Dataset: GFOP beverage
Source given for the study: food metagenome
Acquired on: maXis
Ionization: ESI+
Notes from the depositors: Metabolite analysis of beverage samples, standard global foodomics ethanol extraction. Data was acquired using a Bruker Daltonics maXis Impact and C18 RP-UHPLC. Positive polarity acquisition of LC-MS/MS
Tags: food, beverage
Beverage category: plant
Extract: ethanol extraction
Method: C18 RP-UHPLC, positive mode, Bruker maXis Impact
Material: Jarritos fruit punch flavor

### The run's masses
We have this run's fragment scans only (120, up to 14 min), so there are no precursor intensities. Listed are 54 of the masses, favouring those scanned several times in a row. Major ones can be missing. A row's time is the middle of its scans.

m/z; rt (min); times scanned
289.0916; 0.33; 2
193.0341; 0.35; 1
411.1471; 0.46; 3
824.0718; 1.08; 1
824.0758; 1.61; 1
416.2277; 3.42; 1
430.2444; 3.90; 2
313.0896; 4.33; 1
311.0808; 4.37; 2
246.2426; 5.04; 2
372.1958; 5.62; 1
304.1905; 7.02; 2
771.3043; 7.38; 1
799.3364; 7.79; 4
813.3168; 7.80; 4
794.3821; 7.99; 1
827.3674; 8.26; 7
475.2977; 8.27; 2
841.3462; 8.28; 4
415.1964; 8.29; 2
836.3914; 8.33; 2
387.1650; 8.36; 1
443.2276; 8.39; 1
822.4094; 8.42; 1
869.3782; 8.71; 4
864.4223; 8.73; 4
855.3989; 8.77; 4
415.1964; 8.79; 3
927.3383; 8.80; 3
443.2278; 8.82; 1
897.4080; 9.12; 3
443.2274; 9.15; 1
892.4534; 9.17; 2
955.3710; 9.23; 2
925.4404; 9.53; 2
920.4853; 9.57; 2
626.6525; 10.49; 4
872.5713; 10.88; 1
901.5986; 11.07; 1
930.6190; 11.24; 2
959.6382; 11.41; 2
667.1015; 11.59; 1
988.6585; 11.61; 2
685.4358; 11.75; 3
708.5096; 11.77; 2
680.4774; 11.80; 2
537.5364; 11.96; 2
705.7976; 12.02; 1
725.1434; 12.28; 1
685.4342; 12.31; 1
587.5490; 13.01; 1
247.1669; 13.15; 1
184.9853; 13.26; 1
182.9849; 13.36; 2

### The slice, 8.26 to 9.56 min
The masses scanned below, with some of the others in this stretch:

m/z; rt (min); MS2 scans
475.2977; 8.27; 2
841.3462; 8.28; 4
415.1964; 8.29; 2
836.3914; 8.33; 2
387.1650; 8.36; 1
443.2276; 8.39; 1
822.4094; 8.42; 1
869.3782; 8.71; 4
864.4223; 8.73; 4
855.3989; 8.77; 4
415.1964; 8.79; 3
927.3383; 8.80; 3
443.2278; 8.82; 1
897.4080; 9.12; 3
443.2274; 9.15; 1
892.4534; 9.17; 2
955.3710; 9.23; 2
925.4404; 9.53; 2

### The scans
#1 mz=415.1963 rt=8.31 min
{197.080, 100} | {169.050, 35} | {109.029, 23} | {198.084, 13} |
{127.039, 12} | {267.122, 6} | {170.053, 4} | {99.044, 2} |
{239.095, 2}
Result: Tentative composition C20H31O9+.
Assigned peaks:
  267.122 = C14H19O5+
  197.080 = C10H13O4+
  169.050 = C8H9O4+
  127.039 = C6H7O3+
  109.029 = C6H5O2+

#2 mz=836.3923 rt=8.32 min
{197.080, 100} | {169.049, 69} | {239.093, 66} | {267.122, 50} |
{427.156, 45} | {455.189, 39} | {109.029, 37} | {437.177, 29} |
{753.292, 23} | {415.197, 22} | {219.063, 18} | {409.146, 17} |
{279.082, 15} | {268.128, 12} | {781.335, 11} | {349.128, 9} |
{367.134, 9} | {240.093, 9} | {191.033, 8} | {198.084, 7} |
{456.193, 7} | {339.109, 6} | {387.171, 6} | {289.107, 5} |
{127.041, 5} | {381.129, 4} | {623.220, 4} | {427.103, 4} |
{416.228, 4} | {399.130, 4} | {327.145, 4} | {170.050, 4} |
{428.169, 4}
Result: Ion formula C38H62NO19+; adduct and structure open. Likely class: Organooxygen compounds.
Assigned peaks:
  781.335 = C34H55NO19+•
  623.220 = C26H39O17+
  437.177 = C29H25O4+
  427.103 = C22H19O9+
  416.228 = C20H34NO8+
  415.197 = C20H31O9+
  381.129 = C29H17O+
  367.134 = C25H19O3+
  349.128 = C18H21O7+
  339.109 = C16H19O8+
  289.107 = C16H17O5+
  279.082 = C21H11O+
  267.122 = C14H19O5+
  239.093 = C12H15O5+
  197.080 = C10H13O4+
  191.033 = C10H7O4+
  169.049 = C8H9O4+
  109.029 = C6H5O2+

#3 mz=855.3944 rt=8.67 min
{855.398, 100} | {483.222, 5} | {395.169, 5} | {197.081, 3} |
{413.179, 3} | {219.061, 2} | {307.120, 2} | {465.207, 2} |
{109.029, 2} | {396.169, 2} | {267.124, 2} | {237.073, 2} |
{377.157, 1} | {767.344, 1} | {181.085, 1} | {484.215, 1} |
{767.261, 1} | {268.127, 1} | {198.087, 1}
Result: C40H64NaO18+; most likely C40H64O18 as [M+Na]+. No structure assigned.
Assigned peaks:
  855.398 = C40H64NaO18+ (precursor)
  377.157 = C18H26NaO7+
  307.120 = C16H19O6+
  267.124 = C14H19O5+
  237.073 = C10H14NaO5+
  197.081 = C10H13O4+
  181.085 = C8H14NaO3+
  109.029 = C6H5O2+
Chance of each structure for C40H64O18 [M+Na]+:
  CC(C)C(=O)OCC1OC(COC(=O)C(C)C)(OC2OC(CO)C(OC(=O)C(C)C)C(OC(=O)C(C)C)C2OC(=O)C(C)C)C(OC(=O)C(C)C)C1OC(=O)C(C)C (0.18)
  CC(C)C(=O)OCC1OC(OC2(COC(=O)C(C)C)OC(COC(=O)C(C)C)C(OC(=O)C(C)C)C2OC(=O)C(C)C)C(OC(=O)C(C)C)C(O)C1OC(=O)C(C)C (0.11)
  CC(C)C(=O)OCC1OC(OCC2OC(O)C(OC(=O)C(C)C)C(OC(=O)C(C)C)C2OC(=O)C(C)C)C(OC(=O)C(C)C)C(OC(=O)C(C)C)C1OC(=O)C(C)C (0.04)
  none of these (0.67)

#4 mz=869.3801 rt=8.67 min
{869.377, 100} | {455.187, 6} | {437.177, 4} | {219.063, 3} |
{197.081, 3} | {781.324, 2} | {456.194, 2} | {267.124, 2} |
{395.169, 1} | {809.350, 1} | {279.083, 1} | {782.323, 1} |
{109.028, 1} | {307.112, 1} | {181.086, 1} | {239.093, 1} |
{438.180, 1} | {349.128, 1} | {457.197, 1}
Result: C40H62NaO19+; most likely C40H62O19 as [M+Na]+. No structure assigned.
Assigned peaks:
  869.377 = C40H62NaO19+ (precursor)
  307.112 = C23H15O+
  279.083 = C12H16NaO6+
  267.124 = C14H19O5+
  239.093 = C12H15O5+
  219.063 = C10H12NaO4+
  197.081 = C10H13O4+
  181.086 = C10H13O3+
  109.028 = C6H5O2+
Chance of each structure for C40H62O19 [M+Na]+:
  Sucrose acetate isobutyrate, CC(=O)OCC1OC(OC2(COC(C)=O)OC(COC(=O)C(C)C)C(OC(=O)C(C)C)C2OC(=O)C(C)C)C(OC(=O)C(C)C)C(OC(=O)C(C)C)C1OC(=O)C(C)C (0.24)
  CC(=O)OCC1OC(OC2(COC(=O)C(C)C)OC(COC(C)=O)C(OC(=O)C(C)C)C2OC(=O)C(C)C)C(OC(=O)C(C)C)C(OC(=O)C(C)C)C1OC(=O)C(C)C (0.20)
  CC(=O)OCC1(OC2OC(COC(=O)C(C)C)C(OC(=O)C(C)C)C(OC(=O)C(C)C)C2OC(C)=O)OC(COC(=O)C(C)C)C(OC(=O)C(C)C)C1OC(=O)C(C)C (0.08)
  CCCC(=O)OCC1(OC2OC(COC(C)=O)C(OC(=O)CCC)C(OC(=O)CCC)C2OC(=O)CCC)OC(COC(C)=O)C(OC(=O)CCC)C1OC(=O)CCC (0.03)
  none of these (0.45)

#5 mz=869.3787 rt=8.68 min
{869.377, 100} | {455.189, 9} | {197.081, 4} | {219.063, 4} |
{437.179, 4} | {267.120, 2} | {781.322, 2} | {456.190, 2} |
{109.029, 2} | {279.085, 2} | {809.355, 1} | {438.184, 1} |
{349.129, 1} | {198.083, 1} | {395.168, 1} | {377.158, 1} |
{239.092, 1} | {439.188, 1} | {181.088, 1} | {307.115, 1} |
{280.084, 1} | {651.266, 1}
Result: C40H62NaO19+; most likely C40H62O19 as [M+Na]+. No structure assigned.
Assigned peaks:
  869.377 = C40H62NaO19+ (precursor)
  809.355 = C38H58NaO17+
  349.129 = C18H21O7+
  307.115 = C14H20NaO6+
  267.120 = C12H20NaO5+
  239.092 = C12H15O5+
  219.063 = C10H12NaO4+
  197.081 = C10H13O4+
  109.029 = C6H5O2+
Chance of each structure for C40H62O19 [M+Na]+:
  Sucrose acetate isobutyrate, CC(=O)OCC1OC(OC2(COC(C)=O)OC(COC(=O)C(C)C)C(OC(=O)C(C)C)C2OC(=O)C(C)C)C(OC(=O)C(C)C)C(OC(=O)C(C)C)C1OC(=O)C(C)C (0.24)
  CC(=O)OCC1OC(OC2(COC(=O)C(C)C)OC(COC(C)=O)C(OC(=O)C(C)C)C2OC(=O)C(C)C)C(OC(=O)C(C)C)C(OC(=O)C(C)C)C1OC(=O)C(C)C (0.20)
  CC(=O)OCC1(OC2OC(COC(=O)C(C)C)C(OC(=O)C(C)C)C(OC(=O)C(C)C)C2OC(C)=O)OC(COC(=O)C(C)C)C(OC(=O)C(C)C)C1OC(=O)C(C)C (0.08)
  CCCC(=O)OCC1(OC2OC(COC(C)=O)C(OC(=O)CCC)C(OC(=O)CCC)C2OC(=O)CCC)OC(COC(C)=O)C(OC(=O)CCC)C1OC(=O)CCC (0.03)
  none of these (0.45)

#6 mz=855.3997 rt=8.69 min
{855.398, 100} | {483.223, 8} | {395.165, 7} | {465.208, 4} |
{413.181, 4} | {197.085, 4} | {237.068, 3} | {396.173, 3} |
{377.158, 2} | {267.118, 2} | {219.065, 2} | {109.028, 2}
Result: C40H64NaO18+; most likely C40H64O18 as [M+Na]+. No structure assigned.
Assigned peaks:
  855.398 = C40H64NaO18+ (precursor)
  413.181 = C20H29O9+
  219.065 = C12H11O4+
  109.028 = C6H5O2+
Chance of each structure for C40H64O18 [M+Na]+:
  CC(C)C(=O)OCC1OC(COC(=O)C(C)C)(OC2OC(CO)C(OC(=O)C(C)C)C(OC(=O)C(C)C)C2OC(=O)C(C)C)C(OC(=O)C(C)C)C1OC(=O)C(C)C (0.18)
  CC(C)C(=O)OCC1OC(OC2(COC(=O)C(C)C)OC(COC(=O)C(C)C)C(OC(=O)C(C)C)C2OC(=O)C(C)C)C(OC(=O)C(C)C)C(O)C1OC(=O)C(C)C (0.11)
  CC(C)C(=O)OCC1OC(OCC2OC(O)C(OC(=O)C(C)C)C(OC(=O)C(C)C)C2OC(=O)C(C)C)C(OC(=O)C(C)C)C(OC(=O)C(C)C)C1OC(=O)C(C)C (0.04)
  none of these (0.67)

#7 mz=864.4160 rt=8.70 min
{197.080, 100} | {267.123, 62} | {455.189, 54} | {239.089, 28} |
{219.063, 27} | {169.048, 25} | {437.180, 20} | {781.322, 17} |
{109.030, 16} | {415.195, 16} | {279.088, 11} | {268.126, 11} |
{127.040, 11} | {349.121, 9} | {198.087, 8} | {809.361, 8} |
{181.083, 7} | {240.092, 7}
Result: Comes out with scan 4, and together they fit one molecule, C40H62O19, as [M+Na]+ there and [M+NH4]+ here. That would make the ion C40H66NO19+.
Assigned peaks:
  437.180 = C22H29O9+
  415.195 = C20H31O9+
  349.121 = C25H17O2+
  267.123 = C14H19O5+
  197.080 = C10H13O4+
  169.048 = C8H9O4+

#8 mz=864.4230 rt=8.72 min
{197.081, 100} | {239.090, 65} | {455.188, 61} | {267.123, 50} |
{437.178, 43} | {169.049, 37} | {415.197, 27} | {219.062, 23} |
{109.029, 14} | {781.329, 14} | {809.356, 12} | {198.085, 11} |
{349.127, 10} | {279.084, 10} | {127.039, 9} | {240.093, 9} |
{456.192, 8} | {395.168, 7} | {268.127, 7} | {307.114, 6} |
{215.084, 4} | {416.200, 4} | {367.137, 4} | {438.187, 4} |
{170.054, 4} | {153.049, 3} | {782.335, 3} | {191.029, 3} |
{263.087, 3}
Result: Appears at about the same time as scan 4, and together they fit one molecule, C40H62O19, as [M+Na]+ there and [M+NH4]+ here. So this ion is probably C40H66NO19+.
Assigned peaks:
  415.197 = C20H31O9+
  395.168 = C20H27O8+
  349.127 = C18H21O7+
  307.114 = C23H15O+
  267.123 = C14H19O5+
  239.090 = C12H15O5+
  215.084 = C17H11+
  197.081 = C10H13O4+
  169.049 = C8H9O4+
  127.039 = C6H7O3+
  109.029 = C6H5O2+

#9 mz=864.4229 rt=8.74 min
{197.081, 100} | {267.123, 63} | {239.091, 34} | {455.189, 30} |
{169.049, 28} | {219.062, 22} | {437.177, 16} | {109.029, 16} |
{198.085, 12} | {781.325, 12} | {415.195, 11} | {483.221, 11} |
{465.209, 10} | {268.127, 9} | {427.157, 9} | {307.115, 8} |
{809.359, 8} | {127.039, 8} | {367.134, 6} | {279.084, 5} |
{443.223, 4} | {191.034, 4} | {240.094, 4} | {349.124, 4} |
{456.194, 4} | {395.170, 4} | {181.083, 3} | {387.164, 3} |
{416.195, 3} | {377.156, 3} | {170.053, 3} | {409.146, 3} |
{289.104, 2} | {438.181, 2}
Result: Elutes with scan 4, and the two masses fit one molecule, C40H62O19, as [M+Na]+ there and [M+NH4]+ here. The ion is then C40H66NO19+.
Assigned peaks:
  483.221 = C24H35O10+
  455.189 = C22H31O10+
  443.223 = C29H31O4+
  415.195 = C20H31O9+
  367.134 = C25H19O3+
  267.123 = C14H19O5+
  239.091 = C12H15O5+
  197.081 = C10H13O4+
  169.049 = C8H9O4+
  127.039 = C6H7O3+
  109.029 = C6H5O2+
Chance of each structure for C40H62O19 [M+NH4]+:
  Sucrose acetate isobutyrate, CC(=O)OCC1OC(OC2(COC(C)=O)OC(COC(=O)C(C)C)C(OC(=O)C(C)C)C2OC(=O)C(C)C)C(OC(=O)C(C)C)C(OC(=O)C(C)C)C1OC(=O)C(C)C (0.19)
  CC(=O)OCC1OC(OC2(COC(=O)C(C)C)OC(COC(C)=O)C(OC(=O)C(C)C)C2OC(=O)C(C)C)C(OC(=O)C(C)C)C(OC(=O)C(C)C)C1OC(=O)C(C)C (0.11)
  CC(=O)OCC1(OC2OC(COC(=O)C(C)C)C(OC(=O)C(C)C)C(OC(=O)C(C)C)C2OC(=O)C(C)C)OC(COC(=O)C(C)C)C(OC(=O)C(C)C)C1OC(C)=O (0.06)
  CC(=O)OCC1(OC2OC(COC(=O)C(C)C)C(OC(=O)C(C)C)C(OC(=O)C(C)C)C2OC(C)=O)OC(COC(=O)C(C)C)C(OC(=O)C(C)C)C1OC(=O)C(C)C (0.06)
  none of these (0.58)

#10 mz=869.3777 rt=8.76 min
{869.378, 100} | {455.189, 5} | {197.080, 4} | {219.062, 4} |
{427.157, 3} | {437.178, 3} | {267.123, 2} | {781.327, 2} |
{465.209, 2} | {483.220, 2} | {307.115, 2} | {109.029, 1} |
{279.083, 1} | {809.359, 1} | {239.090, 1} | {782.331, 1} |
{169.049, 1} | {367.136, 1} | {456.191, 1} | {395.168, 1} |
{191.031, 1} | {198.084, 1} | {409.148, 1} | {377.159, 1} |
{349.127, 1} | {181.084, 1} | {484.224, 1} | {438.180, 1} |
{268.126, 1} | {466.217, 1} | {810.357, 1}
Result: C40H62NaO19+; most likely C40H62O19 as [M+Na]+. No structure assigned.
Assigned peaks:
  869.378 = C40H62NaO19+ (precursor)
  307.115 = C14H20NaO6+
  279.083 = C12H16NaO6+
  267.123 = C14H19O5+
  219.062 = C10H12NaO4+
  197.080 = C10H13O4+
  191.031 = C8H8NaO4+
  181.084 = C8H14NaO3+
  169.049 = C8H9O4+
  109.029 = C6H5O2+
Chance of each structure for C40H62O19 [M+Na]+:
  Sucrose acetate isobutyrate, CC(=O)OCC1OC(OC2(COC(C)=O)OC(COC(=O)C(C)C)C(OC(=O)C(C)C)C2OC(=O)C(C)C)C(OC(=O)C(C)C)C(OC(=O)C(C)C)C1OC(=O)C(C)C (0.24)
  CC(=O)OCC1OC(OC2(COC(=O)C(C)C)OC(COC(C)=O)C(OC(=O)C(C)C)C2OC(=O)C(C)C)C(OC(=O)C(C)C)C(OC(=O)C(C)C)C1OC(=O)C(C)C (0.20)
  CC(=O)OCC1(OC2OC(COC(=O)C(C)C)C(OC(=O)C(C)C)C(OC(=O)C(C)C)C2OC(C)=O)OC(COC(=O)C(C)C)C(OC(=O)C(C)C)C1OC(=O)C(C)C (0.08)
  CCCC(=O)OCC1(OC2OC(COC(C)=O)C(OC(=O)CCC)C(OC(=O)CCC)C2OC(=O)CCC)OC(COC(C)=O)C(OC(=O)CCC)C1OC(=O)CCC (0.03)
  none of these (0.45)

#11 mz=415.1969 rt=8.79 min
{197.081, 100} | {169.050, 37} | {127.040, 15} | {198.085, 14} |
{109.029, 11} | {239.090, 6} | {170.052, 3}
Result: Tentative composition C20H31O9+.
Assigned peaks:
  239.090 = C12H15O5+
  197.081 = C10H13O4+
  169.050 = C8H9O4+
  127.040 = C6H7O3+
  109.029 = C6H5O2+

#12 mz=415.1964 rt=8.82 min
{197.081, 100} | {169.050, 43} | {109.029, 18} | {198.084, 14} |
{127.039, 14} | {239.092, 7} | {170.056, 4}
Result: Tentative composition C20H31O9+.
Assigned peaks:
  239.092 = C12H15O5+
  197.081 = C10H13O4+
  169.050 = C8H9O4+
  127.039 = C6H7O3+
  109.029 = C6H5O2+

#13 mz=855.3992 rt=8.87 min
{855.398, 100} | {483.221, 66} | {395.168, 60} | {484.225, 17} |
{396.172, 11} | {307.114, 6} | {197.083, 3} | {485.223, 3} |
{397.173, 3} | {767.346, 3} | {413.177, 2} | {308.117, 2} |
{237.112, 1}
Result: C40H64NaO18+; most likely C40H64O18 as [M+Na]+. No structure assigned. Likely class: Organooxygen compounds.
Assigned peaks:
  855.398 = C40H64NaO18+ (precursor)
  307.114 = C14H20NaO6+
Chance of each structure for C40H64O18 [M+Na]+:
  CC(C)C(=O)OCC1OC(COC(=O)C(C)C)(OC2OC(CO)C(OC(=O)C(C)C)C(OC(=O)C(C)C)C2OC(=O)C(C)C)C(OC(=O)C(C)C)C1OC(=O)C(C)C (0.22)
  CC(C)C(=O)OCC1OC(OC2(COC(=O)C(C)C)OC(COC(=O)C(C)C)C(OC(=O)C(C)C)C2OC(=O)C(C)C)C(OC(=O)C(C)C)C(O)C1OC(=O)C(C)C (0.15)
  CC(C)C(=O)OCC1OC(OC2(COC(=O)C(C)C)OC(CO)C(OC(=O)C(C)C)C2OC(=O)C(C)C)C(OC(=O)C(C)C)C(OC(=O)C(C)C)C1OC(=O)C(C)C (in silico) (0.05)
  none of these (0.58)

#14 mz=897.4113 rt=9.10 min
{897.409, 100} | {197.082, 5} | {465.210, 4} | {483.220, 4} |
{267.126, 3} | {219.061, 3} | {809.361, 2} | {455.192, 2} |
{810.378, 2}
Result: C42H66NaO19+; most likely C42H66O19 as [M+Na]+. No structure assigned.
Assigned peaks:
  897.409 = C42H66NaO19+ (precursor)
  197.082 = C10H13O4+
Chance of each structure for C42H66O19 [M+Na]+:
  CC(=O)OC1C(OC(=O)C(C)C)C(COC(=O)C(C)C)OC1(COC(=O)C(C)C)OC1OC(COC(=O)C(C)C)C(OC(=O)C(C)C)C(OC(=O)C(C)C)C1OC(=O)C(C)C (0.13)
  CC(=O)OCC1OC(OC2OC(COC(=O)C(C)C)C(OC(=O)C(C)C)C(OC(=O)C(C)C)C2OC(=O)C(C)C)C(OC(=O)C(C)C)C(OC(=O)C(C)C)C1OC(=O)C(C)C (0.05)
  CC(=O)OC1C(COC(=O)C(C)C)OC(OC2OC(COC(=O)C(C)C)C(OC(=O)C(C)C)C(OC(=O)C(C)C)C2OC(=O)C(C)C)C(OC(=O)C(C)C)C1OC(=O)C(C)C (0.05)
  CC(=O)OCC1OC(OC2(COC(=O)C(C)C)OC(COC(=O)C(C)C)C(OC(=O)C(C)C)C2OC(=O)C(C)C)C(OC(=O)C(C)C)C(OC(=O)C(C)C)C1OC(=O)C(C)C (in silico) (0.03)
  none of these (0.74)

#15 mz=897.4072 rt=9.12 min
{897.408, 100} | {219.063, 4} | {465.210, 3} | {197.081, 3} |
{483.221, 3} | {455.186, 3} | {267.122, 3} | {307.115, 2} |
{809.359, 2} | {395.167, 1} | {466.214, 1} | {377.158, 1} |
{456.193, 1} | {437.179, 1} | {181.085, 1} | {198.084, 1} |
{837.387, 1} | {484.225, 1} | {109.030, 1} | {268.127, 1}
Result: C42H66NaO19+; most likely C42H66O19 as [M+Na]+. No structure assigned. Likely class: Organooxygen compounds.
Assigned peaks:
  897.408 = C42H66NaO19+ (precursor)
  837.387 = C40H62NaO17+
  307.115 = C14H20NaO6+
  219.063 = C10H12NaO4+
  197.081 = C10H13O4+
  181.085 = C10H13O3+
Chance of each structure for C42H66O19 [M+Na]+:
  CC(=O)OC1C(OC(=O)C(C)C)C(COC(=O)C(C)C)OC1(COC(=O)C(C)C)OC1OC(COC(=O)C(C)C)C(OC(=O)C(C)C)C(OC(=O)C(C)C)C1OC(=O)C(C)C (0.10)
  CC(=O)OCC1OC(OC2OC(COC(=O)C(C)C)C(OC(=O)C(C)C)C(OC(=O)C(C)C)C2OC(=O)C(C)C)C(OC(=O)C(C)C)C(OC(=O)C(C)C)C1OC(=O)C(C)C (0.09)
  CC(=O)OC1C(COC(=O)C(C)C)OC(OC2OC(COC(=O)C(C)C)C(OC(=O)C(C)C)C(OC(=O)C(C)C)C2OC(=O)C(C)C)C(OC(=O)C(C)C)C1OC(=O)C(C)C (0.08)
  none of these (0.73)

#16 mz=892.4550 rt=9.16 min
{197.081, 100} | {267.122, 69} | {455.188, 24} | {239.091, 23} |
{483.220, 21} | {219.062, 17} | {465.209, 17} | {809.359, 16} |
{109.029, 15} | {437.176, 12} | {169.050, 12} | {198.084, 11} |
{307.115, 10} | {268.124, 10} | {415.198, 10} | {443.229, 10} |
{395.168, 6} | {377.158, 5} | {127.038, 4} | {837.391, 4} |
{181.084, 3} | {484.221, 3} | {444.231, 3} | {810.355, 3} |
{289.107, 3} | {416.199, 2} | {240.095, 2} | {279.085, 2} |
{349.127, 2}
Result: Comes out with scan 14, and together they fit one molecule, C42H66O19, as [M+Na]+ there and [M+NH4]+ here. The ion is then C42H70NO19+.
Assigned peaks:
  443.229 = C22H35O9+
  437.176 = C29H25O4+
  415.198 = C20H31O9+
  395.168 = C20H27O8+
  377.158 = C20H25O7+
  267.122 = C14H19O5+
  239.091 = C12H15O5+
  197.081 = C10H13O4+
  169.050 = C8H9O4+
  127.038 = C6H7O3+
  109.029 = C6H5O2+

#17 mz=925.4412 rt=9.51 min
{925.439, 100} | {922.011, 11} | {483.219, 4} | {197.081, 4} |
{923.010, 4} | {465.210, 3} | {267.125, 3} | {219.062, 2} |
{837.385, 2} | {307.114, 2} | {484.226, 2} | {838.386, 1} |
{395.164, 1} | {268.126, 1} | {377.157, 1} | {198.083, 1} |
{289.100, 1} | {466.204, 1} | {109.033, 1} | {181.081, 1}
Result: Tentative composition C44H70NaO19+.
Assigned peaks:
  925.439 = C44H70NaO19+ (precursor)
  219.062 = C10H12NaO4+
  197.081 = C10H13O4+

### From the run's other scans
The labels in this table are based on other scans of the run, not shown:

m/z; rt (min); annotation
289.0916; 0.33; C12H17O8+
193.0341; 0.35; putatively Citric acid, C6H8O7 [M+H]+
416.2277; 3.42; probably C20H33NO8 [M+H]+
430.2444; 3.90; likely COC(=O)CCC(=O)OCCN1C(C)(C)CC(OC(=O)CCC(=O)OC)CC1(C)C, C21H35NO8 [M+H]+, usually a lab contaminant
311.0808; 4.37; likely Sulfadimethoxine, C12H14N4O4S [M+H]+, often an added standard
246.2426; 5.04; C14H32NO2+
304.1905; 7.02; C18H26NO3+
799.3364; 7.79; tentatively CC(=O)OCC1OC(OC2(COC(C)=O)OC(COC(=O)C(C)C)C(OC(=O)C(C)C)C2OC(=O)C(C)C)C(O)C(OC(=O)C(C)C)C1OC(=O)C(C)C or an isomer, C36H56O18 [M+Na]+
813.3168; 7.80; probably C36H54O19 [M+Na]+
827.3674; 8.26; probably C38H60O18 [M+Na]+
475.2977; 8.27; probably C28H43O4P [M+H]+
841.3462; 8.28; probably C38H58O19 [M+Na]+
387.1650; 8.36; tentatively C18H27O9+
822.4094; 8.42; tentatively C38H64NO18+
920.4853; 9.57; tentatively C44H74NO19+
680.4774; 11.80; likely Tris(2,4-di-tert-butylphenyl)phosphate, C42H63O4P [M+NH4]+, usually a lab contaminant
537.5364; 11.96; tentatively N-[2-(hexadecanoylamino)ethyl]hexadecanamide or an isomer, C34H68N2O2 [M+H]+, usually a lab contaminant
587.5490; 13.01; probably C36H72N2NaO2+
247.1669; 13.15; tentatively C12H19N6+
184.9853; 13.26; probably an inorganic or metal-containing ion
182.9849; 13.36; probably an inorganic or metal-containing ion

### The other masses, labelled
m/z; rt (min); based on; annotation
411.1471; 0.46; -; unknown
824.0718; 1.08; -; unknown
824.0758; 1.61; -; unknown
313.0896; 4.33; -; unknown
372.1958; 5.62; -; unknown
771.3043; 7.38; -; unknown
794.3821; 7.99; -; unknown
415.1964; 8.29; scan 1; tentatively C20H31O9+
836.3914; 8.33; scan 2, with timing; probably [M+NH4]+ of the molecule that gives 841.3462 (C38H58O19)
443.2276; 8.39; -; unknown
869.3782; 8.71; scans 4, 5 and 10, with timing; probably [M+Na]+ of the molecule that gives 864.4223 (C40H62O19)
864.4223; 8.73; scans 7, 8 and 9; probably C40H62O19 [M+NH4]+
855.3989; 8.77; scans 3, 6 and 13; probably C40H64O18 [M+Na]+
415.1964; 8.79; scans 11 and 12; tentatively C20H31O9+
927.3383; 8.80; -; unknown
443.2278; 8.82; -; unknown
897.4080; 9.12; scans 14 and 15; probably C42H66O19 [M+Na]+
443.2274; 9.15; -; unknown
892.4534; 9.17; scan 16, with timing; probably [M+NH4]+ of the molecule that gives 897.4080 (C42H66O19)
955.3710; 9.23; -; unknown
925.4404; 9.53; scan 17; tentatively C44H70NaO19+
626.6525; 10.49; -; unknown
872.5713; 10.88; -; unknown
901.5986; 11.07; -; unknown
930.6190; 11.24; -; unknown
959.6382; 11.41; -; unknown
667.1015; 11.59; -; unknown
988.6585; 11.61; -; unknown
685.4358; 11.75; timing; probably [M+Na]+ of the molecule that gives 680.4774 (likely Tris(2,4-di-tert-butylphenyl)phosphate), usually a lab contaminant
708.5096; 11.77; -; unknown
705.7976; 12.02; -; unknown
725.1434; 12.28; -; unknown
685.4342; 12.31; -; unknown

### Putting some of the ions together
- At 8.28 min, 2 masses probably come from one molecule, C38H58O19: 841.3462 [M+Na]+ and 836.3914 [M+NH4]+.
- At 8.73 min, 2 masses probably come from one molecule, C40H62O19: 864.4223 [M+NH4]+ and 869.3782 [M+Na]+.
- At 9.12 min, 2 masses probably come from one molecule, C42H66O19: 897.4080 [M+Na]+ and 892.4534 [M+NH4]+.
- At 11.80 min, 2 masses probably come from one molecule, likely Tris(2,4-di-tert-butylphenyl)phosphate (C42H63O4P), usually a lab contaminant: 680.4774 [M+NH4]+ and 685.4358 [M+Na]+.